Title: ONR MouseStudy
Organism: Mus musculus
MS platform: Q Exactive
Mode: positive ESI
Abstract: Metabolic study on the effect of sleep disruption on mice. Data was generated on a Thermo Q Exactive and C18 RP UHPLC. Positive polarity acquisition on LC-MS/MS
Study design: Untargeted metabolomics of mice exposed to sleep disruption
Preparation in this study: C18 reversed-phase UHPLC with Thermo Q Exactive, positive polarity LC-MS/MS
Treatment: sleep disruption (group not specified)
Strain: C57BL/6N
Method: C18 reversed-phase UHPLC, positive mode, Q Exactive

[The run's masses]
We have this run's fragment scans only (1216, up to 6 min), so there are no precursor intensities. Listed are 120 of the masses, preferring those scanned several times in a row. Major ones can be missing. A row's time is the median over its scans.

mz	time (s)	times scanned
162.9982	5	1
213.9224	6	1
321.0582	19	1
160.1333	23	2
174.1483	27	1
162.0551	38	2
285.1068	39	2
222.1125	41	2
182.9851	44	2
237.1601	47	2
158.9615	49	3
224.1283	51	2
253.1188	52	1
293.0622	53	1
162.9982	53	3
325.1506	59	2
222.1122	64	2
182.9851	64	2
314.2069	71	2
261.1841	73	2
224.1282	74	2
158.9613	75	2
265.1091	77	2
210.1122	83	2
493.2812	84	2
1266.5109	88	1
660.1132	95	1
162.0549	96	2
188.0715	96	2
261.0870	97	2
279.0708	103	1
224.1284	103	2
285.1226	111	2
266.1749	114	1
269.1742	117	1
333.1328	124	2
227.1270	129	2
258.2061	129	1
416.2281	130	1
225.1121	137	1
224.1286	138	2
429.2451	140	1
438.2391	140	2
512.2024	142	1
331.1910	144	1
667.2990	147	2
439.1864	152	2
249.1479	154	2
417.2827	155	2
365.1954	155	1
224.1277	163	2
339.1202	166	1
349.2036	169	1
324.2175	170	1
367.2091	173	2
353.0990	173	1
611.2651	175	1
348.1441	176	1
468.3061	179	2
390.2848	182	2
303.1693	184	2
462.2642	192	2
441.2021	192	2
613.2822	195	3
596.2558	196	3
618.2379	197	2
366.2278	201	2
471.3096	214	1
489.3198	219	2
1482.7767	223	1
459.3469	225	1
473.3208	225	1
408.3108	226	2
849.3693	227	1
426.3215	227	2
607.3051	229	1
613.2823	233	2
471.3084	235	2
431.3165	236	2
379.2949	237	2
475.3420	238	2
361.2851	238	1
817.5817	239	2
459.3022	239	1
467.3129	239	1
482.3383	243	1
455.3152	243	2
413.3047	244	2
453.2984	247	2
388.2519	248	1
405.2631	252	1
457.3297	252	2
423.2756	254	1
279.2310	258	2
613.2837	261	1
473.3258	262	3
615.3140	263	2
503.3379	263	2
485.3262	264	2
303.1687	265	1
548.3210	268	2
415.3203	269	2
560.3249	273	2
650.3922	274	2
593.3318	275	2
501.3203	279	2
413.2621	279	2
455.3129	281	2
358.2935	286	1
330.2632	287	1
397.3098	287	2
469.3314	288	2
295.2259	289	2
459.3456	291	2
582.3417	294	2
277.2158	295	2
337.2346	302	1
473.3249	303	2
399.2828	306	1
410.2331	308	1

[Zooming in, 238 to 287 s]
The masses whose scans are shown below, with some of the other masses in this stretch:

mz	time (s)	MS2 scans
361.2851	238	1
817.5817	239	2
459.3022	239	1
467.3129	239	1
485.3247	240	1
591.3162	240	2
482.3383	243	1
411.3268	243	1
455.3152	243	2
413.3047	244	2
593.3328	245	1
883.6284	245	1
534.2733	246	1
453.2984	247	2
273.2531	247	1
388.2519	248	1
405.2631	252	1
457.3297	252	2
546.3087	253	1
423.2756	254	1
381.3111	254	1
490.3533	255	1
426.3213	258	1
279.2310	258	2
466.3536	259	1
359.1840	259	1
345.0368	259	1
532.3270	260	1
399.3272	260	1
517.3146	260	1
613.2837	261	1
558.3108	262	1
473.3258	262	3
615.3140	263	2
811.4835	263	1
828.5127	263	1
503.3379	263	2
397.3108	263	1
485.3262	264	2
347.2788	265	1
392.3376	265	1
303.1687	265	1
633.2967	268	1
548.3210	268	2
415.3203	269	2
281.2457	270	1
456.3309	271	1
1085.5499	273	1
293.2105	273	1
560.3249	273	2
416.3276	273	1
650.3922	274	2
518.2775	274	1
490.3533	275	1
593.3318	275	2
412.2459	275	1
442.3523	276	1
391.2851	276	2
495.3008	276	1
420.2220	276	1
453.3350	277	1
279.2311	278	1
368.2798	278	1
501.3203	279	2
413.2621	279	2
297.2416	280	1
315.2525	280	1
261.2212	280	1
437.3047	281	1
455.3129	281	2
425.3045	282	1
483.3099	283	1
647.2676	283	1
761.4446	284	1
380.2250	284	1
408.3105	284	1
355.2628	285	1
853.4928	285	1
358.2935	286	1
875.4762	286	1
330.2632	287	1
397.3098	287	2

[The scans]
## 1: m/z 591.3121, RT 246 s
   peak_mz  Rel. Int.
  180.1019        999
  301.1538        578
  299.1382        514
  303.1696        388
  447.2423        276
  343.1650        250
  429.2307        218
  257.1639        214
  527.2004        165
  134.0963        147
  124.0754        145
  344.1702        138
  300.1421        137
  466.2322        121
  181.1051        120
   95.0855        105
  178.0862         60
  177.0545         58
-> Low-mass fragments fit 134.0963 C9H12N+, 95.0855 C7H11+.

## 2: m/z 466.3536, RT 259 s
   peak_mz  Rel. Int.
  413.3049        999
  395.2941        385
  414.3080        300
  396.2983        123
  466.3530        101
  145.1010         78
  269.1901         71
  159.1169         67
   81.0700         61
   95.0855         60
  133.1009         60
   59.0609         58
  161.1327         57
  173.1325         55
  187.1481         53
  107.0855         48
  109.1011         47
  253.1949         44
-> Ion C27H48NO5+, likely [M+NH4]+ of C27H44O5; structure open. (p = 0.93).
Peak formulas, by exact mass: 81.0700: C6H9+; 95.0855: C7H11+; 107.0855: C8H11+; 109.1011: C8H13+; 133.1009: C10H13+; 145.1010: C11H13+; 159.1169: C12H15+; 161.1327: C12H17+; 173.1325: C13H17+; 187.1481: C14H19+; 253.1949: C19H25+; 395.2941: C27H39O2+; 413.3049: C27H41O3+; 466.3530: C27H48NO5+ (precursor)
Ranked candidates for C27H44O5 [M+NH4]+: 0.21 CC(=CCCC(C)C1CCC2C3C(O)CC4CC(O)CCC4(C)C3CC(O)C12C)C(=O)O; 0.07 C=CCC1C(O)C2C(CC(O)C3(C)C(C(C)CCC(=O)O)CCC23)C2(C)CCC(O)CC12; 0.72 something else

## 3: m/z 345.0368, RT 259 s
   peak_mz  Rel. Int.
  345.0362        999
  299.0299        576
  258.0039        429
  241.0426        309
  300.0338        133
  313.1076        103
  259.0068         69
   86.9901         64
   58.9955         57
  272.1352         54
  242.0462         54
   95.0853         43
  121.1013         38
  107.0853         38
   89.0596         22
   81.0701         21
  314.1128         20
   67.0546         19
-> Ion C16H13N2O3S2+, likely [M+H]+ of C16H12N2O3S2; structure open. (p = 0.92).
Peak formulas, by exact mass: 58.9955: C2H3S+; 86.9901: C3H3OS+; 241.0426: C13H9N2OS+; 258.0039: C13H8NOS2+; 299.0299: C15H11N2OS2+; 345.0362: C16H13N2O3S2+ (precursor)
Ranked candidates for C16H12N2O3S2 [M+H]+: 0.08 O=C(O)C1CSC(C2=NC3=CC(C=c4cc(O)ccc4=C3)S2)=N1; 0.05 COc1ccc2c(ccc3nc(C4=NC(C(=O)O)CS4)sc32)c1 (in silico); 0.87 something else

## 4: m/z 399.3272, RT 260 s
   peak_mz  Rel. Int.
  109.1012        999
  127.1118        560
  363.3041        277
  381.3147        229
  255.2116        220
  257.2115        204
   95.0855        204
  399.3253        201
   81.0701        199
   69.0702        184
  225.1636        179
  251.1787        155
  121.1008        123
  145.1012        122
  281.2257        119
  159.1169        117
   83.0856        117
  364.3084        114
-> The ion is C27H43O2+. (p = 0.99).
Peak formulas, by exact mass: 69.0702: C5H9+; 81.0701: C6H9+; 83.0856: C6H11+; 95.0855: C7H11+; 109.1012: C8H13+; 121.1008: C9H13+; 127.1118: C8H15O+; 145.1012: C11H13+; 159.1169: C12H15+; 225.1636: C17H21+; 255.2116: C19H27+; 281.2257: C21H29+; 363.3041: C27H39+; 381.3147: C27H41O+; 399.3253: C27H43O2+ (precursor)

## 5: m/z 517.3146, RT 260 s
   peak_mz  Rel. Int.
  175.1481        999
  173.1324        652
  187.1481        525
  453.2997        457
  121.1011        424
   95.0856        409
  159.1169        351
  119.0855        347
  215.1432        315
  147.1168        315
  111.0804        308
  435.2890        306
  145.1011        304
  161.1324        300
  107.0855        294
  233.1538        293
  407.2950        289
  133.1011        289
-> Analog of ilexgeninA (CC1CCC2(C(=O)O)CCC3(C)C(=CCC4C5(C)CCC(O)C(C)(C(=O)O)C5CCC43C)C2C1(C)O); mass difference +13.9793, +O -H2. That gives C30H44O7 ([M+H]+). The formula is firmer than the structure.
Peak formulas, by exact mass: 95.0856: C7H11+; 107.0855: C8H11+; 119.0855: C9H11+; 121.1011: C9H13+; 133.1011: C10H13+; 145.1011: C11H13+; 147.1168: C11H15+; 159.1169: C12H15+; 161.1324: C12H17+; 173.1324: C13H17+; 175.1481: C13H19+; 187.1481: C14H19+; 215.1432: C15H19O+; 233.1538: C15H21O2+; 407.2950: C28H39O2+; 435.2890: C29H39O3+; 453.2997: C29H41O4+

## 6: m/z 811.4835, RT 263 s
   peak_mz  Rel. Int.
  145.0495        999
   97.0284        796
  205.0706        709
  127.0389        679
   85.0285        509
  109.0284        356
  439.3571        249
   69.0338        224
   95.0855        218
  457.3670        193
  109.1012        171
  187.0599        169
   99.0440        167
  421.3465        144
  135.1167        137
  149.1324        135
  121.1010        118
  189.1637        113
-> Ion C43H71O14+, likely [M+H]+ of C43H70O14; structure open. (p = 0.99).
Peak formulas, by exact mass: 69.0338: C4H5O+; 85.0285: C4H5O2+; 95.0855: C7H11+; 97.0284: C5H5O2+; 99.0440: C5H7O2+; 109.0284: C6H5O2+; 109.1012: C8H13+; 121.1010: C9H13+; 127.0389: C6H7O3+; 135.1167: C10H15+; 145.0495: C6H9O4+; 149.1324: C11H17+; 187.0599: C8H11O5+; 189.1637: C14H21+; 205.0706: C8H13O6+; 421.3465: C30H45O+; 439.3571: C30H47O2+; 457.3670: C30H49O3+

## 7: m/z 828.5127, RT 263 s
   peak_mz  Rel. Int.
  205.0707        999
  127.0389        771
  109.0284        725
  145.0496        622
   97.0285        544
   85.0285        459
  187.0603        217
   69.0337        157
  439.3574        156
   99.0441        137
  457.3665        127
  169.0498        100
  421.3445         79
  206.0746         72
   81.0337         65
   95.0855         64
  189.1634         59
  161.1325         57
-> Comes out with scan 6, and the two masses fit one molecule, C43H70O14, as [M+H]+ there and [M+NH4]+ here. So this ion is probably C43H74NO14+.
Peak formulas, by exact mass: 69.0337: C4H5O+; 81.0337: C5H5O+; 85.0285: C4H5O2+; 95.0855: C7H11+; 97.0285: C5H5O2+; 99.0441: C5H7O2+; 109.0284: C6H5O2+; 127.0389: C6H7O3+; 145.0496: C6H9O4+; 161.1325: C12H17+; 169.0498: C8H9O4+; 187.0603: C8H11O5+; 189.1634: C14H21+; 205.0707: C8H13O6+; 421.3445: C30H45O+; 439.3574: C30H47O2+; 457.3665: C30H49O3+

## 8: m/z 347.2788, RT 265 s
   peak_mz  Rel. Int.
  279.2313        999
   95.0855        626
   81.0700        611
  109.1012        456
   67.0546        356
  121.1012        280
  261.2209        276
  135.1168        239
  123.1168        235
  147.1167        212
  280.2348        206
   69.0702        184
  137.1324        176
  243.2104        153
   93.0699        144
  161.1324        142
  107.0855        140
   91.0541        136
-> Ion C19H39O5+, likely [M+H]+ of C19H38O5; structure open. (p = 0.98).
Peak formulas, by exact mass: 67.0546: C5H7+; 69.0702: C5H9+; 81.0700: C6H9+; 91.0541: C7H7+; 93.0699: C7H9+; 95.0855: C7H11+; 107.0855: C8H11+; 109.1012: C8H13+; 121.1012: C9H13+; 123.1168: C9H15+; 135.1168: C10H15+; 137.1324: C10H17+; 147.1167: C11H15+; 161.1324: C12H17+; 243.2104: C18H27+; 261.2209: C18H29O+; 279.2313: C18H31O2+
Ranked candidates for C19H38O5 [M+H]+: 0.04 methyl 9,10,18-trihydroxyoctadecanoate, COC(=O)CCCCCCCC(O)C(O)CCCCCCCCO; 0.04 9,18-dihydroxy-10-methoxyoctadecanoic acid, COC(CCCCCCCCO)C(O)CCCCCCCC(=O)O; 0.04 10,18-dihydroxy-9-methoxyoctadecanoic acid, COC(CCCCCCCC(=O)O)C(O)CCCCCCCCO; 0.88 something else

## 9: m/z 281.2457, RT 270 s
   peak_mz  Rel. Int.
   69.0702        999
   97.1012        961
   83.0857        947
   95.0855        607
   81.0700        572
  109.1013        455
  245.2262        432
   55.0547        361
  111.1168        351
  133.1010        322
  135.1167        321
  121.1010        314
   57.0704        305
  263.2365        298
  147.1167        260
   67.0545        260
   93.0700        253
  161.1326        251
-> The ion is C18H33O2+. (p = 1.00).
Peak formulas, by exact mass: 55.0547: C4H7+; 57.0704: C4H9+; 67.0545: C5H7+; 69.0702: C5H9+; 81.0700: C6H9+; 83.0857: C6H11+; 93.0700: C7H9+; 95.0855: C7H11+; 97.1012: C7H13+; 109.1013: C8H13+; 111.1168: C8H15+; 121.1010: C9H13+; 133.1010: C10H13+; 135.1167: C10H15+; 147.1167: C11H15+; 245.2262: C18H29+; 263.2365: C18H31O+

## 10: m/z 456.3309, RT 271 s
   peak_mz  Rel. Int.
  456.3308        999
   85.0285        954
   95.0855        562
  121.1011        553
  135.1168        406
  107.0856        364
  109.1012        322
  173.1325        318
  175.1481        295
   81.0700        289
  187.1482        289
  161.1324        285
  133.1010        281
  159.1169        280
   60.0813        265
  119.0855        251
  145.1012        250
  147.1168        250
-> Lipid: CAR 18:2;O2 (C25H45NO6, [M+H]+). The places of the oxygens and of any double bond are not determined.
Peak formulas, by exact mass: 60.0813: C3H10N+; 81.0700: C6H9+; 85.0285: C4H5O2+; 95.0855: C7H11+; 107.0856: C8H11+; 109.1012: C8H13+; 119.0855: C9H11+; 121.1011: C9H13+; 133.1010: C10H13+; 135.1168: C10H15+; 145.1012: C11H13+; 147.1168: C11H15+; 159.1169: C12H15+; 161.1324: C12H17+; 173.1325: C13H17+; 175.1481: C13H19+; 187.1482: C14H19+; 456.3308: C25H46NO6+ (precursor)

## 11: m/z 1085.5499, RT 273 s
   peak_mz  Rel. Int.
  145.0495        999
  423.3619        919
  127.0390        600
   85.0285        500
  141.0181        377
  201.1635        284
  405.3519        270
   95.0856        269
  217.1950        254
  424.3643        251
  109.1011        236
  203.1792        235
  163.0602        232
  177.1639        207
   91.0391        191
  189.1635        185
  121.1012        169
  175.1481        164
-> The ion is C54H85O22+. (p = 0.98).
Peak formulas, by exact mass: 85.0285: C4H5O2+; 91.0391: C3H7O3+; 95.0856: C7H11+; 109.1011: C8H13+; 121.1012: C9H13+; 127.0390: C6H7O3+; 141.0181: C6H5O4+; 145.0495: C6H9O4+; 163.0602: C6H11O5+; 175.1481: C13H19+; 177.1639: C13H21+; 189.1635: C14H21+; 201.1635: C15H21+; 203.1792: C15H23+; 217.1950: C16H25+; 405.3519: C30H45+; 423.3619: C30H47O+

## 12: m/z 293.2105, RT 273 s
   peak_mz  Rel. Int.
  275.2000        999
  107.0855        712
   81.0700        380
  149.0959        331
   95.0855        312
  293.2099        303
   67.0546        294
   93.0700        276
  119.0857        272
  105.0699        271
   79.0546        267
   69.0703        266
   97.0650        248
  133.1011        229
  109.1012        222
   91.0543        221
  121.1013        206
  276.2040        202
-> The ion is C18H29O3+. (p = 1.00).
Peak formulas, by exact mass: 67.0546: C5H7+; 69.0703: C5H9+; 79.0546: C6H7+; 81.0700: C6H9+; 91.0543: C7H7+; 93.0700: C7H9+; 95.0855: C7H11+; 97.0650: C6H9O+; 105.0699: C8H9+; 107.0855: C8H11+; 109.1012: C8H13+; 119.0857: C9H11+; 121.1013: C9H13+; 133.1011: C10H13+; 149.0959: C10H13O+; 275.2000: C18H27O2+; 293.2099: C18H29O3+ (precursor)

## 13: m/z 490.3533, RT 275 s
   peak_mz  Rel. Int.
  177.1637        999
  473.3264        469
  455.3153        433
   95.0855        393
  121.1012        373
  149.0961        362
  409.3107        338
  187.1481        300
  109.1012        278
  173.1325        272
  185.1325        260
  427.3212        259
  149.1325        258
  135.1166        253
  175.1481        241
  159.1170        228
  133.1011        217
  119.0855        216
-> The ion is C29H48NO5+. (p = 0.92).
Peak formulas, by exact mass: 95.0855: C7H11+; 109.1012: C8H13+; 119.0855: C9H11+; 121.1012: C9H13+; 133.1011: C10H13+; 135.1166: C10H15+; 149.0961: C10H13O+; 149.1325: C11H17+; 159.1170: C12H15+; 173.1325: C13H17+; 175.1481: C13H19+; 177.1637: C13H21+; 185.1325: C14H17+; 187.1481: C14H19+; 409.3107: C28H41O2+; 427.3212: C28H43O3+; 455.3153: C29H43O4+; 473.3264: C29H45O5+

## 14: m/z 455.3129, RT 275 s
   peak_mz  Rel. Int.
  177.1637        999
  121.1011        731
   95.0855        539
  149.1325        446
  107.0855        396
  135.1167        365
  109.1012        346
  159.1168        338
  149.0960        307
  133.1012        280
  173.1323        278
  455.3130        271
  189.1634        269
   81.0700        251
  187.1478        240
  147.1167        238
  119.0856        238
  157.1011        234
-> The ion is C29H43O4+. (p = 1.00).
Peak formulas, by exact mass: 81.0700: C6H9+; 95.0855: C7H11+; 107.0855: C8H11+; 109.1012: C8H13+; 119.0856: C9H11+; 121.1011: C9H13+; 133.1012: C10H13+; 135.1167: C10H15+; 147.1167: C11H15+; 149.0960: C10H13O+; 149.1325: C11H17+; 157.1011: C12H13+; 159.1168: C12H15+; 173.1323: C13H17+; 177.1637: C13H21+; 187.1478: C14H19+; 189.1634: C14H21+; 455.3130: C29H43O4+ (precursor)

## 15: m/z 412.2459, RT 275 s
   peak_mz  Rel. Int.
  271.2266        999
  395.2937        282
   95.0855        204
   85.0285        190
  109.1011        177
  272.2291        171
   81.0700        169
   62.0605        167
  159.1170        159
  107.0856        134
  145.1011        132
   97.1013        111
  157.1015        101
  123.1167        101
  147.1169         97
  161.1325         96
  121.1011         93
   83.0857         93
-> Level 3: LPE 13:0 | C18H38NO7P | [M+H]+. The spectrum gives chain length, not branching or attachment site.
Peak formulas, by exact mass: 62.0605: C2H8NO+; 81.0700: C6H9+; 83.0857: C6H11+; 85.0285: C4H5O2+; 95.0855: C7H11+; 97.1013: C7H13+; 107.0856: C8H11+; 109.1011: C8H13+; 121.1011: C9H13+; 123.1167: C9H15+; 145.1011: C11H13+; 147.1169: C11H15+; 157.1015: C12H13+; 159.1170: C12H15+; 161.1325: C12H17+; 271.2266: C16H31O3+

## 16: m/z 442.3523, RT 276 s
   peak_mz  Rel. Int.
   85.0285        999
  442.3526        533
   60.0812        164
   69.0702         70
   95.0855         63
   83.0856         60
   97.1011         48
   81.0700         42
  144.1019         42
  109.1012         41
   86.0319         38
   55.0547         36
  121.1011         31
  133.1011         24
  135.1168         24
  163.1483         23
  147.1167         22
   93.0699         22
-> acylcarnitine; CAR 18:1;O; C25H47NO5; [M+H]+.
Peak formulas, by exact mass: 60.0812: C3H10N+; 69.0702: C5H9+; 81.0700: C6H9+; 83.0856: C6H11+; 85.0285: C4H5O2+; 95.0855: C7H11+; 97.1011: C7H13+; 109.1012: C8H13+; 144.1019: C7H14NO2+; 442.3526: C25H48NO5+ (precursor)

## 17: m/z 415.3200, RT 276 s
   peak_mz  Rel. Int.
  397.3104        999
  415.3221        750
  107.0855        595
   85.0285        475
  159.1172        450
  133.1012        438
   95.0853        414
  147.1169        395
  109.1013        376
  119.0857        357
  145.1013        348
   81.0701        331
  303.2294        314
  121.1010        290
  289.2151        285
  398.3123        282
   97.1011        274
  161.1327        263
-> The ion is C27H43O3+. (p = 1.00).
Peak formulas, by exact mass: 81.0701: C6H9+; 85.0285: C4H5O2+; 95.0853: C7H11+; 97.1011: C7H13+; 107.0855: C8H11+; 109.1013: C8H13+; 119.0857: C9H11+; 121.1010: C9H13+; 133.1012: C10H13+; 145.1013: C11H13+; 147.1169: C11H15+; 159.1172: C12H15+; 161.1327: C12H17+; 289.2151: C19H29O2+; 397.3104: C27H41O2+; 415.3221: C27H43O3+ (precursor)

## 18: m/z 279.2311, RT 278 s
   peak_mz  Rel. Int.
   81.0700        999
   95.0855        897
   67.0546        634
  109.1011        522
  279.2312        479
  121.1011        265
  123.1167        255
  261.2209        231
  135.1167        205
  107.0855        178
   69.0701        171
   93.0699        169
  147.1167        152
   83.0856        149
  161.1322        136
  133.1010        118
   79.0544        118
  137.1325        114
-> The ion is C18H31O2+. (p = 1.00). Likely class: Fatty Acyls.
Peak formulas, by exact mass: 67.0546: C5H7+; 69.0701: C5H9+; 79.0544: C6H7+; 81.0700: C6H9+; 83.0856: C6H11+; 93.0699: C7H9+; 95.0855: C7H11+; 107.0855: C8H11+; 109.1011: C8H13+; 121.1011: C9H13+; 123.1167: C9H15+; 133.1010: C10H13+; 135.1167: C10H15+; 137.1325: C10H17+; 147.1167: C11H15+; 161.1322: C12H17+; 261.2209: C18H29O+; 279.2312: C18H31O2+ (precursor)

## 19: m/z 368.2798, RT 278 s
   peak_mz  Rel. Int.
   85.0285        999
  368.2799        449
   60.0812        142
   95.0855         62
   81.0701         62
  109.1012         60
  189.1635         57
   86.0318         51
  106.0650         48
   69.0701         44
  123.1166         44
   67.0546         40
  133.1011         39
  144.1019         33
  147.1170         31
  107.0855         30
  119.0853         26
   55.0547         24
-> The ion is C21H38NO4+. (p = 1.00).
Peak formulas, by exact mass: 60.0812: C3H10N+; 69.0701: C5H9+; 81.0701: C6H9+; 85.0285: C4H5O2+; 95.0855: C7H11+; 106.0650: C7H8N+; 109.1012: C8H13+; 123.1166: C9H15+; 189.1635: C14H21+; 368.2799: C21H38NO4+ (precursor)

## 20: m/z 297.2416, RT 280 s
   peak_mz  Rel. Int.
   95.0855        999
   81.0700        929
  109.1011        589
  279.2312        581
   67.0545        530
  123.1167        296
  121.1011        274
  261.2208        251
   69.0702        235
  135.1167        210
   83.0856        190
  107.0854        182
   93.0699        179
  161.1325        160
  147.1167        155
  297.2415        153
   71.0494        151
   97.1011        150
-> The ion is C18H33O3+. (p = 1.00).
Peak formulas, by exact mass: 67.0545: C5H7+; 69.0702: C5H9+; 71.0494: C4H7O+; 81.0700: C6H9+; 83.0856: C6H11+; 93.0699: C7H9+; 95.0855: C7H11+; 97.1011: C7H13+; 107.0854: C8H11+; 109.1011: C8H13+; 121.1011: C9H13+; 123.1167: C9H15+; 135.1167: C10H15+; 147.1167: C11H15+; 161.1325: C12H17+; 261.2208: C18H29O+; 279.2312: C18H31O2+; 297.2415: C18H33O3+ (precursor)

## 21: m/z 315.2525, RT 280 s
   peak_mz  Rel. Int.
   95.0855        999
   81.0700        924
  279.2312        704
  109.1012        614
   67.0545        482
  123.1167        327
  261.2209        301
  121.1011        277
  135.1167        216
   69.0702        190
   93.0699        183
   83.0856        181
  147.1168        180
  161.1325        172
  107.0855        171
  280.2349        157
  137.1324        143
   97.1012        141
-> Ion C18H35O4+, likely [M+H]+ of C18H34O4; structure open. (p = 0.81).
Peak formulas, by exact mass: 67.0545: C5H7+; 69.0702: C5H9+; 81.0700: C6H9+; 83.0856: C6H11+; 93.0699: C7H9+; 95.0855: C7H11+; 97.1012: C7H13+; 107.0855: C8H11+; 109.1012: C8H13+; 121.1011: C9H13+; 123.1167: C9H15+; 135.1167: C10H15+; 137.1324: C10H17+; 147.1168: C11H15+; 161.1325: C12H17+; 261.2209: C18H29O+; 279.2312: C18H31O2+
Ranked candidates for C18H34O4 [M+H]+: 0.10 18-hydroxy-(9,10)-epoxy-octadecanoate, O=C(O)CCCCCCCC1OC1CCCCCCCCO; 0.90 something else

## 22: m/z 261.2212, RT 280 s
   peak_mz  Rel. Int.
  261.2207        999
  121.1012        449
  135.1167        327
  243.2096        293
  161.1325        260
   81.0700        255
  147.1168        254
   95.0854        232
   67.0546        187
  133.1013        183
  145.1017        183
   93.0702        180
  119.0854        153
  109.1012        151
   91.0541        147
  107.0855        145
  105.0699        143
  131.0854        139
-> The ion is C18H29O+. (p = 1.00). Likely class: Fatty Acyls.
Peak formulas, by exact mass: 67.0546: C5H7+; 81.0700: C6H9+; 91.0541: C7H7+; 93.0702: C7H9+; 95.0854: C7H11+; 105.0699: C8H9+; 107.0855: C8H11+; 109.1012: C8H13+; 119.0854: C9H11+; 121.1012: C9H13+; 131.0854: C10H11+; 133.1013: C10H13+; 135.1167: C10H15+; 145.1017: C11H13+; 147.1168: C11H15+; 161.1325: C12H17+; 243.2096: C18H27+; 261.2207: C18H29O+ (precursor)

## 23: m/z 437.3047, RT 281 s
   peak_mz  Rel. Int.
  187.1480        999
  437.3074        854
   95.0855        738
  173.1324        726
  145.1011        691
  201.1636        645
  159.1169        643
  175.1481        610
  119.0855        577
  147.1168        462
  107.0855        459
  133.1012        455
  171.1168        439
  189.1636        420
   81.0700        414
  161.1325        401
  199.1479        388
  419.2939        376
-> The ion is C29H41O3+. (p = 1.00).
Peak formulas, by exact mass: 81.0700: C6H9+; 95.0855: C7H11+; 107.0855: C8H11+; 119.0855: C9H11+; 133.1012: C10H13+; 145.1011: C11H13+; 147.1168: C11H15+; 159.1169: C12H15+; 161.1325: C12H17+; 171.1168: C13H15+; 173.1324: C13H17+; 175.1481: C13H19+; 187.1480: C14H19+; 189.1636: C14H21+; 199.1479: C15H19+; 201.1636: C15H21+; 419.2939: C29H39O2+; 437.3074: C29H41O3+ (precursor)

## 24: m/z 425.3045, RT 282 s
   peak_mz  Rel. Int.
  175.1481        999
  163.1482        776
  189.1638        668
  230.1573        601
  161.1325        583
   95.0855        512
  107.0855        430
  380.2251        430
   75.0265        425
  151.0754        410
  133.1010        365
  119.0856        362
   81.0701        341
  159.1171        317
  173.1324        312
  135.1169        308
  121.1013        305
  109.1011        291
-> Ion C28H41O3+, likely [M+H]+ of C28H40O3; structure open. (p = 0.85).
Peak formulas, by exact mass: 81.0701: C6H9+; 95.0855: C7H11+; 107.0855: C8H11+; 109.1011: C8H13+; 119.0856: C9H11+; 121.1013: C9H13+; 133.1010: C10H13+; 135.1169: C10H15+; 151.0754: C9H11O2+; 159.1171: C12H15+; 161.1325: C12H17+; 163.1482: C12H19+; 173.1324: C13H17+; 175.1481: C13H19+; 189.1638: C14H21+

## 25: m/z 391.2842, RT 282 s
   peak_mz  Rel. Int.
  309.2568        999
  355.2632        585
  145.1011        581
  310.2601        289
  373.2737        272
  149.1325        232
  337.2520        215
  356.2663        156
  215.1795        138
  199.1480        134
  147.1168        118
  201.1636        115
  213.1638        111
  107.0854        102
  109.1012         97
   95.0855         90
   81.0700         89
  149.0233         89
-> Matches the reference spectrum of 12-Ketolithocholic acid. Formula C24H38O4, ion [M+H]+, structure CC(CCC(=O)O)C1CCC2C3CCC4CC(O)CCC4(C)C3CC(=O)C12C.
Peak formulas, by exact mass: 81.0700: C6H9+; 95.0855: C7H11+; 107.0854: C8H11+; 109.1012: C8H13+; 145.1011: C11H13+; 147.1168: C11H15+; 149.1325: C11H17+; 199.1480: C15H19+; 201.1636: C15H21+; 213.1638: C16H21+; 215.1795: C16H23+; 309.2568: C23H33+; 337.2520: C24H33O+; 355.2632: C24H35O2+; 373.2737: C24H37O3+

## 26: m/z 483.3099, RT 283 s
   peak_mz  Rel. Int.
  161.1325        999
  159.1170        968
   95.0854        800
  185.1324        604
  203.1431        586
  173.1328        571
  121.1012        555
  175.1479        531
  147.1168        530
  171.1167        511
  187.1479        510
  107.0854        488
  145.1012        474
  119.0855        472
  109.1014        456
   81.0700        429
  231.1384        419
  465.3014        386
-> The ion is C30H43O5+. (p = 0.99).
Peak formulas, by exact mass: 81.0700: C6H9+; 95.0854: C7H11+; 107.0854: C8H11+; 109.1014: C8H13+; 119.0855: C9H11+; 121.1012: C9H13+; 145.1012: C11H13+; 147.1168: C11H15+; 159.1170: C12H15+; 161.1325: C12H17+; 171.1167: C13H15+; 173.1328: C13H17+; 175.1479: C13H19+; 185.1324: C14H17+; 187.1479: C14H19+; 203.1431: C14H19O+; 231.1384: C15H19O2+; 465.3014: C30H41O4+

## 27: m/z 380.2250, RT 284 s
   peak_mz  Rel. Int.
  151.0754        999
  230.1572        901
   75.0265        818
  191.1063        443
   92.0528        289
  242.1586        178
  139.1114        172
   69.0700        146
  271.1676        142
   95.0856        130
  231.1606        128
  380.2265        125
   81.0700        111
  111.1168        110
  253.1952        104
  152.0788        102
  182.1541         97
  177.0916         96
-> The ion is C21H34NO3S+. (p = 1.00). Likely class: Benzopyrans.
Peak formulas, by exact mass: 69.0700: C5H9+; 75.0265: C3H7S+; 81.0700: C6H9+; 92.0528: C3H10NS+; 95.0856: C7H11+; 111.1168: C8H15+; 139.1114: C9H15O+; 151.0754: C9H11O2+; 177.0916: C11H13O2+; 182.1541: C11H20NO+; 191.1063: C12H15O2+; 230.1572: C12H24NOS+; 242.1586: C13H24NOS+; 253.1952: C19H25+; 380.2265: C21H34NO3S+ (precursor)

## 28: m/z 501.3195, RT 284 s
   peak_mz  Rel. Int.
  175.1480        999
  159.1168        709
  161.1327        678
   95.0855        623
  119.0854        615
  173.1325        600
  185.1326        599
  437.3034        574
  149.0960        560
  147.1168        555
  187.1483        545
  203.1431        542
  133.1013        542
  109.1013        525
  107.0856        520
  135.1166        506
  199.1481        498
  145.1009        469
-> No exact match. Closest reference: ilexgeninA, CC1CCC2(C(=O)O)CCC3(C)C(=CCC4C5(C)CCC(O)C(C)(C(=O)O)C5CCC43C)C2C1(C)O ([M+H]+ 503.3367), shifted by -2.0157 (-H2). Ion C30H45O6+, neutral C30H44O6. The link is tentative.
Peak formulas, by exact mass: 95.0855: C7H11+; 107.0856: C8H11+; 109.1013: C8H13+; 119.0854: C9H11+; 133.1013: C10H13+; 135.1166: C10H15+; 145.1009: C11H13+; 147.1168: C11H15+; 159.1168: C12H15+; 161.1327: C12H17+; 173.1325: C13H17+; 175.1480: C13H19+; 185.1326: C14H17+; 187.1483: C14H19+; 199.1481: C15H19+; 437.3034: C29H41O3+

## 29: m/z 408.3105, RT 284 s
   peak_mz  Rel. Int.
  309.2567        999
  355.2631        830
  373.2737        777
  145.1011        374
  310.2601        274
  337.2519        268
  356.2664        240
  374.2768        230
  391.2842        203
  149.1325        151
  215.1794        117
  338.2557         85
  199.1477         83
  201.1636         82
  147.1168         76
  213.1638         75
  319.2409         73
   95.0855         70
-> [M+NH4]+ of C24H38O4. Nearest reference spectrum 12-Ketolithocholic acid, CC(CCC(=O)O)C1CCC2C3CCC4CC(O)CCC4(C)C3CC(=O)C12C; the fit is partial, so an isomer is as likely.
Peak formulas, by exact mass: 95.0855: C7H11+; 145.1011: C11H13+; 147.1168: C11H15+; 149.1325: C11H17+; 199.1477: C15H19+; 201.1636: C15H21+; 213.1638: C16H21+; 215.1794: C16H23+; 309.2567: C23H33+; 337.2519: C24H33O+; 355.2631: C24H35O2+; 373.2737: C24H37O3+; 391.2842: C24H39O4+

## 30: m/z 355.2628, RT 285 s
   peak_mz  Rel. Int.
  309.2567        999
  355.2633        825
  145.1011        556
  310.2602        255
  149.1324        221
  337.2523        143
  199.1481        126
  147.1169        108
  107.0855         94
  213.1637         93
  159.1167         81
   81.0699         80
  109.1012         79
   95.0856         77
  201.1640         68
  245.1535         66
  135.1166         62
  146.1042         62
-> Comes out with scan 29, and the two masses fit one molecule, C24H38O4, as [M+NH4]+ there and [M+H-2H2O]+ here. That would make the ion C24H35O2+.
Peak formulas, by exact mass: 81.0699: C6H9+; 95.0856: C7H11+; 107.0855: C8H11+; 109.1012: C8H13+; 135.1166: C10H15+; 145.1011: C11H13+; 147.1169: C11H15+; 149.1324: C11H17+; 159.1167: C12H15+; 199.1481: C15H19+; 201.1640: C15H21+; 213.1637: C16H21+; 245.1535: C16H21O2+; 309.2567: C23H33+; 337.2523: C24H33O+; 355.2633: C24H35O2+ (precursor)

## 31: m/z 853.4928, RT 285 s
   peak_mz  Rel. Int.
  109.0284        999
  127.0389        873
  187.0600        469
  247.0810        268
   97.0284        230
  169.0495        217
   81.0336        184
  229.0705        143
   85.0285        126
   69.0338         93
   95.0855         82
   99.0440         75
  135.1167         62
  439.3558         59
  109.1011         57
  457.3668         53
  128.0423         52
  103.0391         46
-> Ion C45H73O15+, likely [M+H]+ of C45H72O15; structure open. (p = 0.96).
Peak formulas, by exact mass: 69.0338: C4H5O+; 81.0336: C5H5O+; 85.0285: C4H5O2+; 95.0855: C7H11+; 97.0284: C5H5O2+; 99.0440: C5H7O2+; 103.0391: C4H7O3+; 109.0284: C6H5O2+; 109.1011: C8H13+; 127.0389: C6H7O3+; 135.1167: C10H15+; 169.0495: C8H9O4+; 187.0600: C8H11O5+; 229.0705: C10H13O6+; 247.0810: C10H15O7+; 439.3558: C30H47O2+; 457.3668: C30H49O3+

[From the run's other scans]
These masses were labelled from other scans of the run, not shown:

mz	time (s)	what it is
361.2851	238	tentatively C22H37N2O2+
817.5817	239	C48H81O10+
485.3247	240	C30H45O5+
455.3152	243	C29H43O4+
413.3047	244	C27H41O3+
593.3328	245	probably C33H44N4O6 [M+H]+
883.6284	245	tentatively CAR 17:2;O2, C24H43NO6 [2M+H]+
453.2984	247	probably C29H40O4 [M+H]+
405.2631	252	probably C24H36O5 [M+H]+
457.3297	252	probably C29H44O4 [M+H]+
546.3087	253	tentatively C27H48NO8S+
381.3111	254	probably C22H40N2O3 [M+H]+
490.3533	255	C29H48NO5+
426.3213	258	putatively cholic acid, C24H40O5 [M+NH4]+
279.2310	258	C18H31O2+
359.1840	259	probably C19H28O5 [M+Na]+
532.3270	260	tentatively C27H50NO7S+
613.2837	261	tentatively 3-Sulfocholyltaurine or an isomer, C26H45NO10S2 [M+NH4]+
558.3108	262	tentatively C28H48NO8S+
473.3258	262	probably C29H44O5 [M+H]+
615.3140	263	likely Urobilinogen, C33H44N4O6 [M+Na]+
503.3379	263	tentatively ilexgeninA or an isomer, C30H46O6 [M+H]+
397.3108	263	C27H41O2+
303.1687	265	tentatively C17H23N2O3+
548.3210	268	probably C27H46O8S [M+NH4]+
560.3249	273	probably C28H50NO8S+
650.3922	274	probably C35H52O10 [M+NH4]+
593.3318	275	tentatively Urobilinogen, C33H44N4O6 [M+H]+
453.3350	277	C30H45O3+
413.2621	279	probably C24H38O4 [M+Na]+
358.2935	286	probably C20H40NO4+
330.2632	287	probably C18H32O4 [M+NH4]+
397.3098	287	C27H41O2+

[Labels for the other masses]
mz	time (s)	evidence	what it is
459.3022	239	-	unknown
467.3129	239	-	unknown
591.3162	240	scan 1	unknown
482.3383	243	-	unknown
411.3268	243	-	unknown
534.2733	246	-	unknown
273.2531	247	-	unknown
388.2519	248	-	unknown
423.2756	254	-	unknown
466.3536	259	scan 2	probably C27H44O5 [M+NH4]+
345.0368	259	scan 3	probably C16H12N2O3S2 [M+H]+
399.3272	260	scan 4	C27H43O2+
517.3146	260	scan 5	probably C30H44O7 [M+H]+
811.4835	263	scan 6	probably C43H70O14 [M+H]+
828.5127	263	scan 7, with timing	probably [M+NH4]+ of the molecule that gives 811.4835 (C43H70O14)
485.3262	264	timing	probably [M+H-H2O]+ of the molecule that gives 503.3379 (tentatively ilexgeninA or an isomer)
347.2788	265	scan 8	probably C19H38O5 [M+H]+
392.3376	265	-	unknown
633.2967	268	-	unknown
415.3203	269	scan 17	C27H43O3+
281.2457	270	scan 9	C18H33O2+
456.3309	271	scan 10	CAR 18:2;O2, C25H45NO6 [M+H]+
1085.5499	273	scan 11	C54H85O22+
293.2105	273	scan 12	C18H29O3+
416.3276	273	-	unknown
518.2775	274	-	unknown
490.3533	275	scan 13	C29H48NO5+
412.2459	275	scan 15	LPE 13:0, C18H38NO7P [M+H]+
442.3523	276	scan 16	CAR 18:1;O, C25H47NO5 [M+H]+
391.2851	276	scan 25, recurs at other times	putatively 12-Ketolithocholic acid, C24H38O4 [M+H]+ (perhaps background, or a peak's tail)
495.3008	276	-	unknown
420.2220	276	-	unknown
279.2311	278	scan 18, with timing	probably [M+H-2H2O]+ of the molecule that gives 315.2525 (C18H34O4)
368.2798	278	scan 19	C21H38NO4+
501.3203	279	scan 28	probably C30H44O6 [M+H]+
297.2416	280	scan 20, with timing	probably [M+H-H2O]+ of the molecule that gives 315.2525 (C18H34O4)
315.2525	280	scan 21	probably C18H34O4 [M+H]+
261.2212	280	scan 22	C18H29O+
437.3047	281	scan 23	C29H41O3+
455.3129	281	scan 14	C29H43O4+
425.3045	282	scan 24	probably C28H40O3 [M+H]+
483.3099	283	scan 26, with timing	probably [M+H-H2O]+ of the molecule that gives 501.3203 (C30H44O6)
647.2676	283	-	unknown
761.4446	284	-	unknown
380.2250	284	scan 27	C21H34NO3S+
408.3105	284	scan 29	tentatively 12-Ketolithocholic acid or an isomer, C24H38O4 [M+NH4]+
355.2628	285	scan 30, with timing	probably [M+H-2H2O]+ of the molecule that gives 408.3105 (tentatively 12-Ketolithocholic acid or an isomer)
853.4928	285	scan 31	probably C45H72O15 [M+H]+
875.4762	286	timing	probably [M+Na]+ of the molecule that gives 853.4928 (C45H72O15)

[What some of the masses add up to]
- At 263 s, 2 masses probably come from one molecule, C43H70O14: 811.4835 [M+H]+ and 828.5127 [M+NH4]+.
- At 263 s, 2 masses probably come from one molecule, tentatively ilexgeninA or an isomer (C30H46O6): 503.3379 [M+H]+ and 485.3262 [M+H-H2O]+.
- At 279 s, 2 masses probably come from one molecule, C30H44O6: 501.3203 [M+H]+ and 483.3099 [M+H-H2O]+.
- At 280 s, 3 masses probably come from one molecule, C18H34O4: 315.2525 [M+H]+, 297.2416 [M+H-H2O]+ and 279.2311 [M+H-2H2O]+.
- At 284 s, 2 masses probably come from one molecule, tentatively 12-Ketolithocholic acid or an isomer (C24H38O4): 408.3105 [M+NH4]+ and 355.2628 [M+H-2H2O]+.
- At 285 s, 2 masses probably come from one molecule, C45H72O15: 853.4928 [M+H]+ and 875.4762 [M+Na]+.